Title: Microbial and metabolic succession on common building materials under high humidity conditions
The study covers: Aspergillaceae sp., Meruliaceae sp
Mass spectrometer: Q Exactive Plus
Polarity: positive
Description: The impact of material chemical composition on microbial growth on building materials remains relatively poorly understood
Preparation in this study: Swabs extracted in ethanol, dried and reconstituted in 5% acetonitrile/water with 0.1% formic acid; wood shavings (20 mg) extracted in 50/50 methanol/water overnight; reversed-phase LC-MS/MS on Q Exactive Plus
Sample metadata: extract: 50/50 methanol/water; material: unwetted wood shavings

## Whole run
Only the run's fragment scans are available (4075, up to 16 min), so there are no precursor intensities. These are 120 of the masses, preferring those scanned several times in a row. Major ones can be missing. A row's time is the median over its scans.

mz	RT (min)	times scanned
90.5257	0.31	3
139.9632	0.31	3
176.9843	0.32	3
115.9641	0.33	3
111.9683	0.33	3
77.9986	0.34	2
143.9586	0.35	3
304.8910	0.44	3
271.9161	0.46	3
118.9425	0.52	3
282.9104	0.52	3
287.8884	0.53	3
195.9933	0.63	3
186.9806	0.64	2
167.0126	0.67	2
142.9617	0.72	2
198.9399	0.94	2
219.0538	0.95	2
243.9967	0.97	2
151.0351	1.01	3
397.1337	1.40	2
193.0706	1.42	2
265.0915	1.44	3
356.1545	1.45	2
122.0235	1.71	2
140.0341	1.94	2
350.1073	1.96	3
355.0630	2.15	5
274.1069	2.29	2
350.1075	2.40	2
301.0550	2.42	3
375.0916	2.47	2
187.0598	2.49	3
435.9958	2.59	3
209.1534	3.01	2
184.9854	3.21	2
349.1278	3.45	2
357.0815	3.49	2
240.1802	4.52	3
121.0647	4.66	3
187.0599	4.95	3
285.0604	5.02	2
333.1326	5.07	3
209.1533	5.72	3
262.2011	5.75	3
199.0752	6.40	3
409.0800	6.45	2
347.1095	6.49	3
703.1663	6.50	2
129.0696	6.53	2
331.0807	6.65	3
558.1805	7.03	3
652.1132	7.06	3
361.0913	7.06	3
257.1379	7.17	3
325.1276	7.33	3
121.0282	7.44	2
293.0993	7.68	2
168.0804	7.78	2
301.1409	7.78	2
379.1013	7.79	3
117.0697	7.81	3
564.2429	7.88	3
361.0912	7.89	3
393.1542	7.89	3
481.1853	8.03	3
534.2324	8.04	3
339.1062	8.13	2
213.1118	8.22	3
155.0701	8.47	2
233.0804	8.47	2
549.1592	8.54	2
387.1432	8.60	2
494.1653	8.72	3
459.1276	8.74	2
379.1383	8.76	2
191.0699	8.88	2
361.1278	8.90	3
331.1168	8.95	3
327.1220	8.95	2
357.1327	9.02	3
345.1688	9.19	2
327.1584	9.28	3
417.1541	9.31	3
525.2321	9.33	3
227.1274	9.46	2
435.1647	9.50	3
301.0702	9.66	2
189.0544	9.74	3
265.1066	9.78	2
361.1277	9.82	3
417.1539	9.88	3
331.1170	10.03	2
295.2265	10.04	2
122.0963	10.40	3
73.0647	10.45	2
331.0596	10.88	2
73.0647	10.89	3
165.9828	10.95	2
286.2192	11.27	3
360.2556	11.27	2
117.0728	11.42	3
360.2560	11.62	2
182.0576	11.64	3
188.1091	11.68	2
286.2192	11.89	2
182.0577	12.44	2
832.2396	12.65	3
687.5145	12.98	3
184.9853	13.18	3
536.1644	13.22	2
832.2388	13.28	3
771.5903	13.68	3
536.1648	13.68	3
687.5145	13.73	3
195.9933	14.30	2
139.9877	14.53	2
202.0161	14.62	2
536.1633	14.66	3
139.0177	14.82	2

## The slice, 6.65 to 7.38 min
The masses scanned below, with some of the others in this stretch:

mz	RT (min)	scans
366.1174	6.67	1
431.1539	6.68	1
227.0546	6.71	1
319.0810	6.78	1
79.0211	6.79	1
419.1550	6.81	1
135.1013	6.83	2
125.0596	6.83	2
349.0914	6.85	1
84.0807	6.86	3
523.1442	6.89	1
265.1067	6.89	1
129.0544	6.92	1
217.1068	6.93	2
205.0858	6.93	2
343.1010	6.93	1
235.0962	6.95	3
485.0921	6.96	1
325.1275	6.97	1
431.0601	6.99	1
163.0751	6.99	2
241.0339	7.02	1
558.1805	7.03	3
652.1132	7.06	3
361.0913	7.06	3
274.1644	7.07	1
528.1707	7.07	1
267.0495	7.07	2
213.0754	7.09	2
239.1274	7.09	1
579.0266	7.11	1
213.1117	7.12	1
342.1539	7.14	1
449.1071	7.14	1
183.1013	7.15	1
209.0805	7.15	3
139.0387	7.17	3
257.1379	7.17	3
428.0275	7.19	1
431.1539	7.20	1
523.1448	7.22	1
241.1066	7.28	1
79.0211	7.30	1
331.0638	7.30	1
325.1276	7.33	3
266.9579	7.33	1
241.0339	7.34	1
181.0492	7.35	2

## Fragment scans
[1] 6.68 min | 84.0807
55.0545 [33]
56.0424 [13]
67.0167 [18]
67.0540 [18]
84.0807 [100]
Ion formula C5H10N+; adduct and structure open. (p = 1.00).
Peak assignments: 84.0807 C5H10N+ (precursor); 67.0540 C5H7+ loss of NH3; 55.0545 C4H7+ loss of CH3N

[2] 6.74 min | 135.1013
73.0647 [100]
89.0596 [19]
Ion formula C6H15O3+; adduct and structure open. (p = 1.00). Class: Organooxygen compounds.
Peak assignments: 89.0596 C4H9O2+ loss of C2H6O; 73.0647 C4H9O+ loss of C2H6O2

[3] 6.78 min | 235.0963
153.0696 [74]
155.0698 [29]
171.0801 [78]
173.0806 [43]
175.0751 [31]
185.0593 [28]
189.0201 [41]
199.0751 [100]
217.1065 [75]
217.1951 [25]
Ion C13H15O4+, likely [M+H]+ of C13H14O4; structure open. (p = 0.98).
Peak assignments: 199.0751 C13H11O2+ loss of 2 H2O; 185.0593 C12H9O2+; 175.0751 C11H11O2+ loss of C2H4O2; 171.0801 C12H11O+ loss of CH2O2 + H2O; 155.0698 C8H11O3+ loss of C5H4O; 153.0696 C12H9+

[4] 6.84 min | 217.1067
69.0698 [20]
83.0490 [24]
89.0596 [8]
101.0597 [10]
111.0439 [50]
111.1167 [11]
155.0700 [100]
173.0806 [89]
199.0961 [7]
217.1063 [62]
Ion formula C10H17O5+; adduct and structure open. (p = 0.99).
Peak assignments: 217.1063 C10H17O5+ (precursor); 199.0961 C10H15O4+ loss of H2O; 173.0806 C8H13O4+ loss of C2H4O; 155.0700 C8H11O3+ loss of C2H6O2; 111.1167 C8H15+; 111.0439 C6H7O2+; 101.0597 C5H9O2+; 89.0596 C4H9O2+; 83.0490 C5H7O+; 69.0698 C5H9+

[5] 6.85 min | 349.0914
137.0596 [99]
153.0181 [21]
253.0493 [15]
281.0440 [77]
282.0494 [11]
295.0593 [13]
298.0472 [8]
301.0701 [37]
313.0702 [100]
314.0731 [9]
Ion C17H17O8+, likely [M+H]+ of C17H16O8; structure open. (p = 0.99).
Peak assignments: 313.0702 C17H13O6+ loss of 2 H2O; 301.0701 C16H13O6+ loss of CH4O2; 295.0593 C17H11O5+ loss of 3 H2O; 281.0440 C16H9O5+; 253.0493 C15H9O4+; 153.0181 C7H5O4+; 137.0596 C8H9O2+

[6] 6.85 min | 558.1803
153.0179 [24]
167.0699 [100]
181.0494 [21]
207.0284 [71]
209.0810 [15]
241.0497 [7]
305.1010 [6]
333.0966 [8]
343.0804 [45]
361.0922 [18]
Ion C24H32NO14+, likely [M+NH4]+ of C24H28O14; structure open. (p = 0.97).
Peak assignments: 361.0922 C18H17O8+; 333.0966 C17H17O7+; 305.1010 C16H17O6+; 241.0497 C14H9O4+; 209.0810 C11H13O4+; 207.0284 C10H7O5+; 181.0494 C9H9O4+; 167.0699 C9H11O3+; 153.0179 C7H5O4+

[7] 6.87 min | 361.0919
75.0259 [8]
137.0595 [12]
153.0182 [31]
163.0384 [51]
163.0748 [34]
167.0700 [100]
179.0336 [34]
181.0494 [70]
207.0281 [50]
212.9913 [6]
Ion formula C18H17O8+; adduct and structure open. (p = 0.99).
Peak assignments: 207.0281 C10H7O5+; 181.0494 C9H9O4+; 179.0336 C9H7O4+; 167.0700 C9H11O3+; 163.0748 C10H11O2+; 163.0384 C9H7O3+; 153.0182 C7H5O4+; 137.0595 C8H9O2+

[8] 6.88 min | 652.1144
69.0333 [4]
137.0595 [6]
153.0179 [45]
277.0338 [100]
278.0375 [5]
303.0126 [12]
Ion C27H26NO18+, likely [M+NH4]+ of C27H22O18; structure open. (p = 0.99). Class: Tannins.
Peak assignments: 277.0338 C13H9O7+; 153.0179 C7H5O4+; 137.0595 C8H9O2+; 69.0333 C4H5O+

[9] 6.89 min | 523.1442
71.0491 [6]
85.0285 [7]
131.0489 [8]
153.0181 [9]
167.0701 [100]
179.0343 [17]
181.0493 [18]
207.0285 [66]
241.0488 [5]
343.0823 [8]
Ion C24H27O13+, likely [M+H]+ of C24H26O13; structure open. (p = 0.72).
Peak assignments: 241.0488 C14H9O4+; 207.0285 C10H7O5+; 181.0493 C9H9O4+; 179.0343 C9H7O4+; 167.0701 C9H11O3+; 153.0181 C7H5O4+; 131.0489 C9H7O+; 85.0285 C4H5O2+; 71.0491 C4H7O+

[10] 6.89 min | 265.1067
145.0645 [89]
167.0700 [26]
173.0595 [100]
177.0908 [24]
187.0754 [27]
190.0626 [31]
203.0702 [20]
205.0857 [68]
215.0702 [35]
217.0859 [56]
Ion formula C14H17O5+; adduct and structure open. (p = 1.00).
Peak assignments: 217.0859 C13H13O3+ loss of CH4O2; 215.0702 C13H11O3+; 205.0857 C12H13O3+ loss of C2H4O2; 203.0702 C12H11O3+ loss of C2H6O2; 190.0626 C11H10O3+•; 187.0754 C12H11O2+ loss of C2H6O3; 177.0908 C11H13O2+ loss of C3H4O3; 173.0595 C11H9O2+ loss of C3H8O3; 167.0700 C9H11O3+ loss of C5H6O2; 145.0645 C10H9O+

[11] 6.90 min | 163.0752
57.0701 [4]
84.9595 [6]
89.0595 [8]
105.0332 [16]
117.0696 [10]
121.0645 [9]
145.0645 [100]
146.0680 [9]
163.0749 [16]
Ion formula C10H11O2+; adduct and structure open. (p = 1.00).
Peak assignments: 163.0749 C10H11O2+ (precursor); 145.0645 C10H9O+ loss of H2O; 121.0645 C8H9O+ loss of C2H2O; 117.0696 C9H9+ loss of CH2O2; 105.0332 C7H5O+ loss of C3H6O

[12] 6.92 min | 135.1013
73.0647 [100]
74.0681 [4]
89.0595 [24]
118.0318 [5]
Ion formula C6H15O3+; adduct and structure open. (p = 1.00). Class: Organooxygen compounds.
Peak assignments: 89.0595 C4H9O2+ loss of C2H6O; 73.0647 C4H9O+ loss of C2H6O2

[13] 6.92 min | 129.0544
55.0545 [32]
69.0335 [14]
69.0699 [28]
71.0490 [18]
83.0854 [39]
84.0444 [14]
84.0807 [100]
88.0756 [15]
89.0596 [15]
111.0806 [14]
Mass differences fit C2H4O2 to 69.0335, C2H2O3 to 55.0545. Low-mass fragments fit 89.0596 C4H9O2+, 84.0444 C4H6NO+, 71.0490 C4H7O+, 69.0699 C5H9+, 69.0335 C4H5O+, 55.0545 C4H7+.

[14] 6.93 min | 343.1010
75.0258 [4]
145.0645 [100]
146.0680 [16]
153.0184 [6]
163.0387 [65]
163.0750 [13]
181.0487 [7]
Tentatively Caffeic acid hexoside, O=C(C=Cc1ccc(O)c(O)c1)OC1OC(CO)C(O)C(O)C1O or a related isomer (C15H18O9, [M+H]+). (p = 0.69).
Candidates for C15H18O9 [M+H]+, with the chance of each: Caffeic acid hexoside, O=C(C=Cc1ccc(O)c(O)c1)OC1OC(CO)C(O)C(O)C1O 0.14; Caffeic acid 3-glucoside, O=C(O)C=Cc1ccc(O)c(OC2OC(CO)C(O)C(O)C2O)c1 0.04; other 0.82
Peak assignments: 181.0487 C9H9O4+; 163.0750 C10H11O2+; 163.0387 C9H7O3+; 153.0184 C7H5O4+; 145.0645 C10H9O+

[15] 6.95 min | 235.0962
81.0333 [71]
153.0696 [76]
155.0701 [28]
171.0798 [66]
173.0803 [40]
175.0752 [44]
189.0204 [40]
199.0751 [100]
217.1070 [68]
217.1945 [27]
Ion C13H15O4+, likely [M+H]+ of C13H14O4; structure open. (p = 0.96).
Peak assignments: 199.0751 C13H11O2+ loss of 2 H2O; 175.0752 C11H11O2+ loss of C2H4O2; 171.0798 C12H11O+ loss of CH2O2 + H2O; 155.0701 C8H11O3+ loss of C5H4O; 153.0696 C12H9+; 81.0333 C5H5O+

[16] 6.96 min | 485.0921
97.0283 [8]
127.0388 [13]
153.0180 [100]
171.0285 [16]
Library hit: [3,4,5-trihydroxy-6-(3,4,5-trihydroxybenzoyl)oxyoxan-2-yl]methyl 3,4,5-trihydroxybenzoate; C20H20O14; [M+H]+; O=C(OCC1OC(OC(=O)c2cc(O)c(O)c(O)c2)C(O)C(O)C1O)c1cc(O)c(O)c(O)c1. Isomers are not excluded. Class: Phenylpropanoids and polyketides > Tannins.
Peak assignments: 171.0285 C7H7O5+; 153.0180 C7H5O4+; 127.0388 C6H7O3+; 97.0283 C5H5O2+

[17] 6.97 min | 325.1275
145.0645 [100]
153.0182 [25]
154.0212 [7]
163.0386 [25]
Tentative composition C16H21O7+. (p = 0.78).
Candidates for C16H20O7 [M+H]+, with the chance of each: Tetralone-4-o-beta-glucopyranoside, O=C1CCC(OC2OC(CO)C(O)C(O)C2O)c2ccccc21 0.12; other 0.88
Peak assignments: 163.0386 C9H7O3+; 153.0182 C7H5O4+; 145.0645 C10H9O+

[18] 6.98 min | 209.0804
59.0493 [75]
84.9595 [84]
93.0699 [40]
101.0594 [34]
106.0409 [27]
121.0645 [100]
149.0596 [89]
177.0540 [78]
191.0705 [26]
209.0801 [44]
Ion formula C11H13O4+; adduct and structure open. (p = 1.00).
Candidates for C11H12O4 [M+H]+, with the chance of each: Sinapaldehyde, COc1cc(C=CC=O)cc(OC)c1O 0.19; Methyl ferulate, COC(=O)C=Cc1ccc(O)c(OC)c1 0.06; other 0.75
Peak assignments: 209.0801 C11H13O4+ (precursor); 191.0705 C11H11O3+ loss of H2O; 177.0540 C10H9O3+ loss of CH4O; 149.0596 C9H9O2+ loss of C2H4O2; 121.0645 C8H9O+ loss of C3H4O3; 106.0409 C7H6O+•; 101.0594 C5H9O2+; 93.0699 C7H9+; 59.0493 C3H7O+

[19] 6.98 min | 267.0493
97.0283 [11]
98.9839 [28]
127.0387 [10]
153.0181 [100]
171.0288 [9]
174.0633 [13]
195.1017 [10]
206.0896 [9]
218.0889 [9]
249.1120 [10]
Tentative composition C12H11O7+. (p = 0.68).
Peak assignments: 171.0288 C7H7O5+ loss of C5H4O2; 153.0181 C7H5O4+; 127.0387 C6H7O3+; 97.0283 C5H5O2+

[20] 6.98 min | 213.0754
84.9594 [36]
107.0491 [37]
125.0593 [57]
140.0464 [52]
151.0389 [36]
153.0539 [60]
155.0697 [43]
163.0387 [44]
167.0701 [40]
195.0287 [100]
Ion C10H13O5+, likely [M+H]+ of C10H12O5; structure open. (p = 1.00).
Candidates for C10H12O5 [M+H]+, with the chance of each: Danielone, COc1cc(C(=O)CO)cc(OC)c1O 0.36; other 0.64
Peak assignments: 167.0701 C9H11O3+ loss of CH2O2; 163.0387 C9H7O3+; 155.0697 C8H11O3+ loss of C2H2O2; 153.0539 C8H9O3+ loss of C2H4O2; 151.0389 C8H7O3+ loss of C2H6O2; 140.0464 C7H8O3+•; 125.0593 C7H9O2+ loss of C3H4O3; 107.0491 C7H7O+

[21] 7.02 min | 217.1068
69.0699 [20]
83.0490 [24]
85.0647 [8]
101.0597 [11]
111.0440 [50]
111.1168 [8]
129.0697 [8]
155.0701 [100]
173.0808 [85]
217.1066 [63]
Ion formula C10H17O5+; adduct and structure open. (p = 0.93).
Peak assignments: 217.1066 C10H17O5+ (precursor); 173.0808 C8H13O4+ loss of C2H4O; 155.0701 C8H11O3+ loss of C2H6O2; 111.1168 C8H15+; 111.0440 C6H7O2+; 101.0597 C5H9O2+; 85.0647 C5H9O+; 83.0490 C5H7O+; 69.0699 C5H9+

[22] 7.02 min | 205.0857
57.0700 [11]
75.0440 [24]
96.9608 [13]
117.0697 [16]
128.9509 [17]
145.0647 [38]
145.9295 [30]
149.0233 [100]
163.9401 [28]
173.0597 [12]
Ion formula C12H13O3+; adduct and structure open. (p = 0.98).
Candidates, with the chance of each: Monobutyl phthalate, CCCCOC(=O)c1ccccc1C(=O)O as [M+H-H2O]+ 0.09; Diethyl phthalate, CCOC(=O)c1ccccc1C(=O)OCC as [M+H-H2O]+ 0.04; methyl 2-(3-oxo-1,2-dihydroinden-2-yl)acetate, COC(=O)CC1Cc2ccccc2C1=O as [M+H]+ 0.03; other 0.84
Peak assignments: 173.0597 C11H9O2+ loss of CH4O; 149.0233 C8H5O3+ loss of C4H8; 145.0647 C10H9O+ loss of C2H4O2; 117.0697 C9H9+ loss of C3H4O3; 75.0440 C3H7O2+; 57.0700 C4H9+

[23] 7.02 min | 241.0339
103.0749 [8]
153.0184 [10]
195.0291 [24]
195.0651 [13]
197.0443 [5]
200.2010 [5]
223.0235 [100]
Ion C10H9O7+, likely [M+H]+ of C10H8O7; structure open. (p = 0.84).
Peak assignments: 223.0235 C10H7O6+ loss of H2O; 197.0443 C9H9O5+ loss of CO2; 195.0291 C9H7O5+ loss of CH2O2; 153.0184 C7H5O4+ loss of C3H4O3

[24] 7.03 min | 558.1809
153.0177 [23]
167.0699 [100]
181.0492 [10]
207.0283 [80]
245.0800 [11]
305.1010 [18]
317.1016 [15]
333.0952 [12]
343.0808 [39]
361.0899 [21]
Ion C24H32NO14+, likely [M+NH4]+ of C24H28O14; structure open. (p = 0.98).
Peak assignments: 317.1016 C17H17O6+; 305.1010 C16H17O6+; 245.0800 C14H13O4+; 207.0283 C10H7O5+; 181.0492 C9H9O4+; 167.0699 C9H11O3+; 153.0177 C7H5O4+

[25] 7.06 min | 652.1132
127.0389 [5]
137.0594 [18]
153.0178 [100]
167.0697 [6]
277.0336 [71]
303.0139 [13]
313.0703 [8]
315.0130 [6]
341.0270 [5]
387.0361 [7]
Ion C27H26NO18+, likely [M+NH4]+ of C27H22O18; structure open. (p = 0.98). Class: Tannins.
Peak assignments: 313.0703 C17H13O6+; 277.0336 C13H9O7+; 167.0697 C9H11O3+; 153.0178 C7H5O4+; 137.0594 C8H9O2+; 127.0389 C6H7O3+

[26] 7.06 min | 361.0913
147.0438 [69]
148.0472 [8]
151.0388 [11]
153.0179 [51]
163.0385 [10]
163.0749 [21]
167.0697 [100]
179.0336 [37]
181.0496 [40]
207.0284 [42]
Ion formula C18H17O8+; adduct and structure open. (p = 0.99).
Peak assignments: 207.0284 C10H7O5+; 181.0496 C9H9O4+; 179.0336 C9H7O4+; 167.0697 C9H11O3+; 163.0749 C10H11O2+; 163.0385 C9H7O3+; 153.0179 C7H5O4+; 151.0388 C8H7O3+; 147.0438 C9H7O2+

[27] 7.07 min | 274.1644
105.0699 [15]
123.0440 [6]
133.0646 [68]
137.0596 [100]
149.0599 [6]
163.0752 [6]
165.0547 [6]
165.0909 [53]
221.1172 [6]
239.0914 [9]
Ion formula C13H24NO5+; adduct and structure open. (p = 0.99).
Peak assignments: 221.1172 C13H17O3+ loss of 2 H2O + NH3; 165.0909 C10H13O2+; 163.0752 C10H11O2+; 149.0599 C9H9O2+; 137.0596 C8H9O2+; 133.0646 C9H9O+; 123.0440 C7H7O2+; 105.0699 C8H9+

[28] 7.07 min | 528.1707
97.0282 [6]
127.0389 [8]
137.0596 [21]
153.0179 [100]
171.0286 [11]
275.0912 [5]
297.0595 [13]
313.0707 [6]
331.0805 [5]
Tentatively COc1cc(C2OC3C(OC2CO)OC(COC(=O)c2cc(O)c(O)c(O)c2)C(O)C3O)ccc1O or a related isomer (C23H26O13, [M+NH4]+). (p = 0.50).
Candidates for C23H26O13 [M+NH4]+, with the chance of each: COc1cc(C2OC3C(OC2CO)OC(COC(=O)c2cc(O)c(O)c(O)c2)C(O)C3O)ccc1O 0.08; COc1cc(C2OC3C(OC2COC(=O)c2cc(O)c(O)c(O)c2)OC(CO)C(O)C3O)ccc1O 0.03; other 0.89
Peak assignments: 331.0805 C17H15O7+; 297.0595 C13H13O8+; 275.0912 C15H15O5+; 171.0286 C7H7O5+; 153.0179 C7H5O4+; 137.0596 C8H9O2+; 127.0389 C6H7O3+; 97.0282 C5H5O2+

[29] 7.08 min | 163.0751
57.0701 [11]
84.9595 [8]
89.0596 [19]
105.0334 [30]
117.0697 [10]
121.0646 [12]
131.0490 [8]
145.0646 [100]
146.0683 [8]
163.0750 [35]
Ion formula C10H11O2+; adduct and structure open. May be an in-source fragment. (p = 1.00).
Peak assignments: 163.0750 C10H11O2+ (precursor); 145.0646 C10H9O+ loss of H2O; 131.0490 C9H7O+ loss of CH4O; 121.0646 C8H9O+ loss of C2H2O; 117.0697 C9H9+ loss of CH2O2; 105.0334 C7H5O+ loss of C3H6O

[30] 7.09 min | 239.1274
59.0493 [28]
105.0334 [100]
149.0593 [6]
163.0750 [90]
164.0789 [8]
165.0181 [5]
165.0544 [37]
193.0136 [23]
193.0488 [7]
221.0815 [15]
Ion C13H19O4+, likely [M+H]+ of C13H18O4; structure open. (p = 0.95).
Candidates for C13H18O4 [M+H]+, with the chance of each: 2-[2-(2-methoxyethoxy)ethoxy]-1-phenylethanone, COCCOCCOCC(=O)c1ccccc1 0.14; 1-(2-hydroxypropoxy)propan-2-yl benzoate, CC(O)COCC(C)OC(=O)c1ccccc1 0.09; other 0.77
Peak assignments: 165.0544 C9H9O3+ loss of C4H10O; 163.0750 C10H11O2+ loss of C3H8O2; 149.0593 C9H9O2+ loss of C4H10O2; 105.0334 C7H5O+; 59.0493 C3H7O+

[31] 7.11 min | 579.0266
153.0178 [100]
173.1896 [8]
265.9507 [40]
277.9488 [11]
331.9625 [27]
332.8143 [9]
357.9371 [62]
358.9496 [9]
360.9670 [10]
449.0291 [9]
Reads as inorganic or metal-containing ion. (p = 0.65)

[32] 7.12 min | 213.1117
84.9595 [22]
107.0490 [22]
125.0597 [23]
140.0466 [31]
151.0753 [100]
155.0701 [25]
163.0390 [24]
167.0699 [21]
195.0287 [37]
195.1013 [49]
Ion C11H17O4+, likely [M+H]+ of C11H16O4; structure open. (p = 0.98).
Peak assignments: 195.1013 C11H15O3+ loss of H2O; 167.0699 C9H11O3+ loss of C2H6O; 155.0701 C8H11O3+ loss of C3H6O; 151.0753 C9H11O2+ loss of C2H6O2; 140.0466 C7H8O3+•; 125.0597 C7H9O2+ loss of C4H8O2; 107.0490 C7H7O+

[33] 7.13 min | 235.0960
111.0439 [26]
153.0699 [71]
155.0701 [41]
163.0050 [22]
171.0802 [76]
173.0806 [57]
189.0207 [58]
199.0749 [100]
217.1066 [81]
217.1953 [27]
Ion C13H15O4+, likely [M+H]+ of C13H14O4; structure open. (p = 0.98).
Peak assignments: 199.0749 C13H11O2+ loss of 2 H2O; 171.0802 C12H11O+ loss of CH2O2 + H2O; 155.0701 C8H11O3+ loss of C5H4O; 153.0699 C12H9+; 111.0439 C6H7O2+

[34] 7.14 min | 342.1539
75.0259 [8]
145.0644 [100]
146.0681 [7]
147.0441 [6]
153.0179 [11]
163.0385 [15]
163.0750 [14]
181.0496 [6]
Ion C16H24NO7+, likely [M+NH4]+ of C16H20O7; structure open. (p = 0.90).
Peak assignments: 181.0496 C9H9O4+; 163.0750 C10H11O2+; 163.0385 C9H7O3+; 153.0179 C7H5O4+; 147.0441 C9H7O2+; 145.0644 C10H9O+

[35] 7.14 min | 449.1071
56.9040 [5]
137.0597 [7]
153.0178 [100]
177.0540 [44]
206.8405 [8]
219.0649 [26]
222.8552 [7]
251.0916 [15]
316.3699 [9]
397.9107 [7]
Ion formula C21H21O11+; adduct and structure open. (p = 0.95).
Peak assignments: 251.0916 C13H15O5+; 219.0649 C12H11O4+; 177.0540 C10H9O3+; 153.0178 C7H5O4+; 137.0597 C8H9O2+

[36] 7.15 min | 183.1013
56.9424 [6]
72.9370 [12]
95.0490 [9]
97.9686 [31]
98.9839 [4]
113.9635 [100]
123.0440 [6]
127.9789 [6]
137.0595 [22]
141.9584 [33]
Tentative composition C10H15O3+. Some main peaks are unassigned, so the spectrum may be mixed.

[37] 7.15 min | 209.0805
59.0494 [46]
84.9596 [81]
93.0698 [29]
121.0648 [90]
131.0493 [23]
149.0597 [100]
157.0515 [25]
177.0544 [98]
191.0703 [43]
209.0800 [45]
Ion formula C11H13O4+; adduct and structure open. (p = 1.00).
Peak assignments: 209.0800 C11H13O4+ (precursor); 191.0703 C11H11O3+ loss of H2O; 177.0544 C10H9O3+ loss of CH4O; 149.0597 C9H9O2+ loss of C2H4O2; 131.0493 C9H7O+ loss of C2H6O3; 121.0648 C8H9O+ loss of C3H4O3; 93.0698 C7H9+; 59.0494 C3H7O+

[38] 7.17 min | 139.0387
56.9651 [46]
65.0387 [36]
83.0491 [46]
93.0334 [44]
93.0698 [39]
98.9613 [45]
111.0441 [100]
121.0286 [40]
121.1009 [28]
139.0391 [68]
Ion formula C7H7O3+; adduct and structure open. (p = 1.00).
Peak assignments: 139.0391 C7H7O3+ (precursor); 121.0286 C7H5O2+ loss of H2O; 111.0441 C6H7O2+ loss of CO; 93.0334 C6H5O+ loss of CH2O2; 83.0491 C5H7O+ loss of C2O2; 65.0387 C5H5+ loss of C2H2O3

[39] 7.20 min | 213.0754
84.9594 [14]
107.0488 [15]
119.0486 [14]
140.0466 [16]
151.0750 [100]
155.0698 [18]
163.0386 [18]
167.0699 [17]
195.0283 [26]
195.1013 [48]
Ion C10H13O5+, likely [M+H]+ of C10H12O5; structure open. (p = 0.97).
Peak assignments: 167.0699 C9H11O3+ loss of CH2O2; 163.0386 C9H7O3+; 155.0698 C8H11O3+ loss of C2H2O2; 151.0750 C9H11O2+ loss of CH2O3; 140.0466 C7H8O3+•; 119.0486 C8H7O+ loss of C2H6O4; 107.0488 C7H7O+

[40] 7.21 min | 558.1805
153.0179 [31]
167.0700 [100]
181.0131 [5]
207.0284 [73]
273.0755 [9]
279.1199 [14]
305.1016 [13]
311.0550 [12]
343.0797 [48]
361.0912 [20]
Ion C24H32NO14+, likely [M+NH4]+ of C24H28O14; structure open. (p = 0.98).
Peak assignments: 361.0912 C18H17O8+; 305.1016 C16H17O6+; 273.0755 C15H13O5+; 207.0284 C10H7O5+; 181.0131 C8H5O5+; 167.0700 C9H11O3+; 153.0179 C7H5O4+

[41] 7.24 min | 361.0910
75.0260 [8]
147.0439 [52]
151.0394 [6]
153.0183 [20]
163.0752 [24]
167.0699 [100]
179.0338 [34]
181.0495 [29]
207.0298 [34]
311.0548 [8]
Ion C18H17O8+, likely [M+H]+ of C18H16O8; structure open. (p = 0.83).
Peak assignments: 311.0548 C17H11O6+; 181.0495 C9H9O4+; 179.0338 C9H7O4+; 167.0699 C9H11O3+; 163.0752 C10H11O2+; 153.0183 C7H5O4+; 151.0394 C8H7O3+; 147.0439 C9H7O2+

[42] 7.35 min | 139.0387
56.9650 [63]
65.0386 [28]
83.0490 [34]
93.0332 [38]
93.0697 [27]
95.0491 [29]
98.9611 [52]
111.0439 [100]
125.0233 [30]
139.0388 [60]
Ion formula C7H7O3+; adduct and structure open. (p = 1.00).
Peak assignments: 139.0388 C7H7O3+ (precursor); 125.0233 C6H5O3+ loss of CH2; 111.0439 C6H7O2+ loss of CO; 95.0491 C6H7O+ loss of CO2; 93.0332 C6H5O+ loss of CH2O2; 83.0490 C5H7O+ loss of C2O2; 65.0386 C5H5+ loss of C2H2O3

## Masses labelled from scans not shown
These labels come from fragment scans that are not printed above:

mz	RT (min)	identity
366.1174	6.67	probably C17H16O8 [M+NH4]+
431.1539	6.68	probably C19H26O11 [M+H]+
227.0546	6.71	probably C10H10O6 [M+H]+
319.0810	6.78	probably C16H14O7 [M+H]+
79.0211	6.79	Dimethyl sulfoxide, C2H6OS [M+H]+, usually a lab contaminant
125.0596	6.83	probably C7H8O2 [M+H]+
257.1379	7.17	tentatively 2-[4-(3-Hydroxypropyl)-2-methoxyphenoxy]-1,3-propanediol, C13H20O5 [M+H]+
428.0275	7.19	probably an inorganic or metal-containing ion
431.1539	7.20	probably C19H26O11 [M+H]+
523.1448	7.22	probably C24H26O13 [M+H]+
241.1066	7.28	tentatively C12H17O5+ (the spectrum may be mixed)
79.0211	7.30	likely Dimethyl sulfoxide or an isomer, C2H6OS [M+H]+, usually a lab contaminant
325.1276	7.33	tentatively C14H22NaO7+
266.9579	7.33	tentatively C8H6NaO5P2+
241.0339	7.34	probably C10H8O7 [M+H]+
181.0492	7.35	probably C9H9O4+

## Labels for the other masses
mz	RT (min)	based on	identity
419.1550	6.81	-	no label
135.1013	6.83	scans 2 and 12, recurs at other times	C6H15O3+ (perhaps background, or a peak's tail)
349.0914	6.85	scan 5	probably C17H16O8 [M+H]+
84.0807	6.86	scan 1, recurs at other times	C5H10N+ (perhaps background, or a peak's tail)
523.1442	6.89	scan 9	probably C24H26O13 [M+H]+
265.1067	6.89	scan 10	C14H17O5+
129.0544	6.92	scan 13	no label
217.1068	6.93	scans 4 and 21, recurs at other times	C10H17O5+ (perhaps background, or a peak's tail)
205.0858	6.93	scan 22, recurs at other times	C12H13O3+ (perhaps background, or a peak's tail)
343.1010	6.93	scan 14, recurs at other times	tentatively Caffeic acid hexoside or an isomer, C15H18O9 [M+H]+ (perhaps background, or a peak's tail)
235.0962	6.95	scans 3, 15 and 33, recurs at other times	probably C13H14O4 [M+H]+ (perhaps background, or a peak's tail)
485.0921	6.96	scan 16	putatively [3,4,5-trihydroxy-6-(3,4,5-trihydroxybenzoyl)oxyoxan-2-yl]methyl 3,4,5-trihydroxybenzoate or an isomer, C20H20O14 [M+H]+
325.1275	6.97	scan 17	tentatively C16H21O7+
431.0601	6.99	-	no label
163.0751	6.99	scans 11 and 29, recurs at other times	C10H11O2+ (perhaps background, or a peak's tail)
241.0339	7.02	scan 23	probably C10H8O7 [M+H]+
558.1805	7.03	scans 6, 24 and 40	probably C24H28O14 [M+NH4]+
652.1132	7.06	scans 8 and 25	probably C27H22O18 [M+NH4]+
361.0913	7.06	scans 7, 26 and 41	probably C18H16O8 [M+H]+
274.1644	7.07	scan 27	C13H24NO5+
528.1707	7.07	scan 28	tentatively COc1cc(C2OC3C(OC2CO)OC(COC(=O)c2cc(O)c(O)c(O)c2)C(O)C3O)ccc1O or an isomer, C23H26O13 [M+NH4]+
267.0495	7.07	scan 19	tentatively C12H11O7+
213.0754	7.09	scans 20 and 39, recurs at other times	probably C10H12O5 [M+H]+ (perhaps background, or a peak's tail)
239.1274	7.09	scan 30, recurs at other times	probably C13H18O4 [M+H]+ (perhaps background, or a peak's tail)
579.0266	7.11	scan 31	probably an inorganic or metal-containing ion
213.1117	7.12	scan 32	probably C11H16O4 [M+H]+
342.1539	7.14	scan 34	probably C16H20O7 [M+NH4]+
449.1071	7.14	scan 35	C21H21O11+
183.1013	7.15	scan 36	tentatively C10H15O3+ (the spectrum may be mixed)
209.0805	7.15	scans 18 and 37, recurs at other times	C11H13O4+ (perhaps background, or a peak's tail)
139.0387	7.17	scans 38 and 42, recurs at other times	C7H7O3+ (perhaps background, or a peak's tail)
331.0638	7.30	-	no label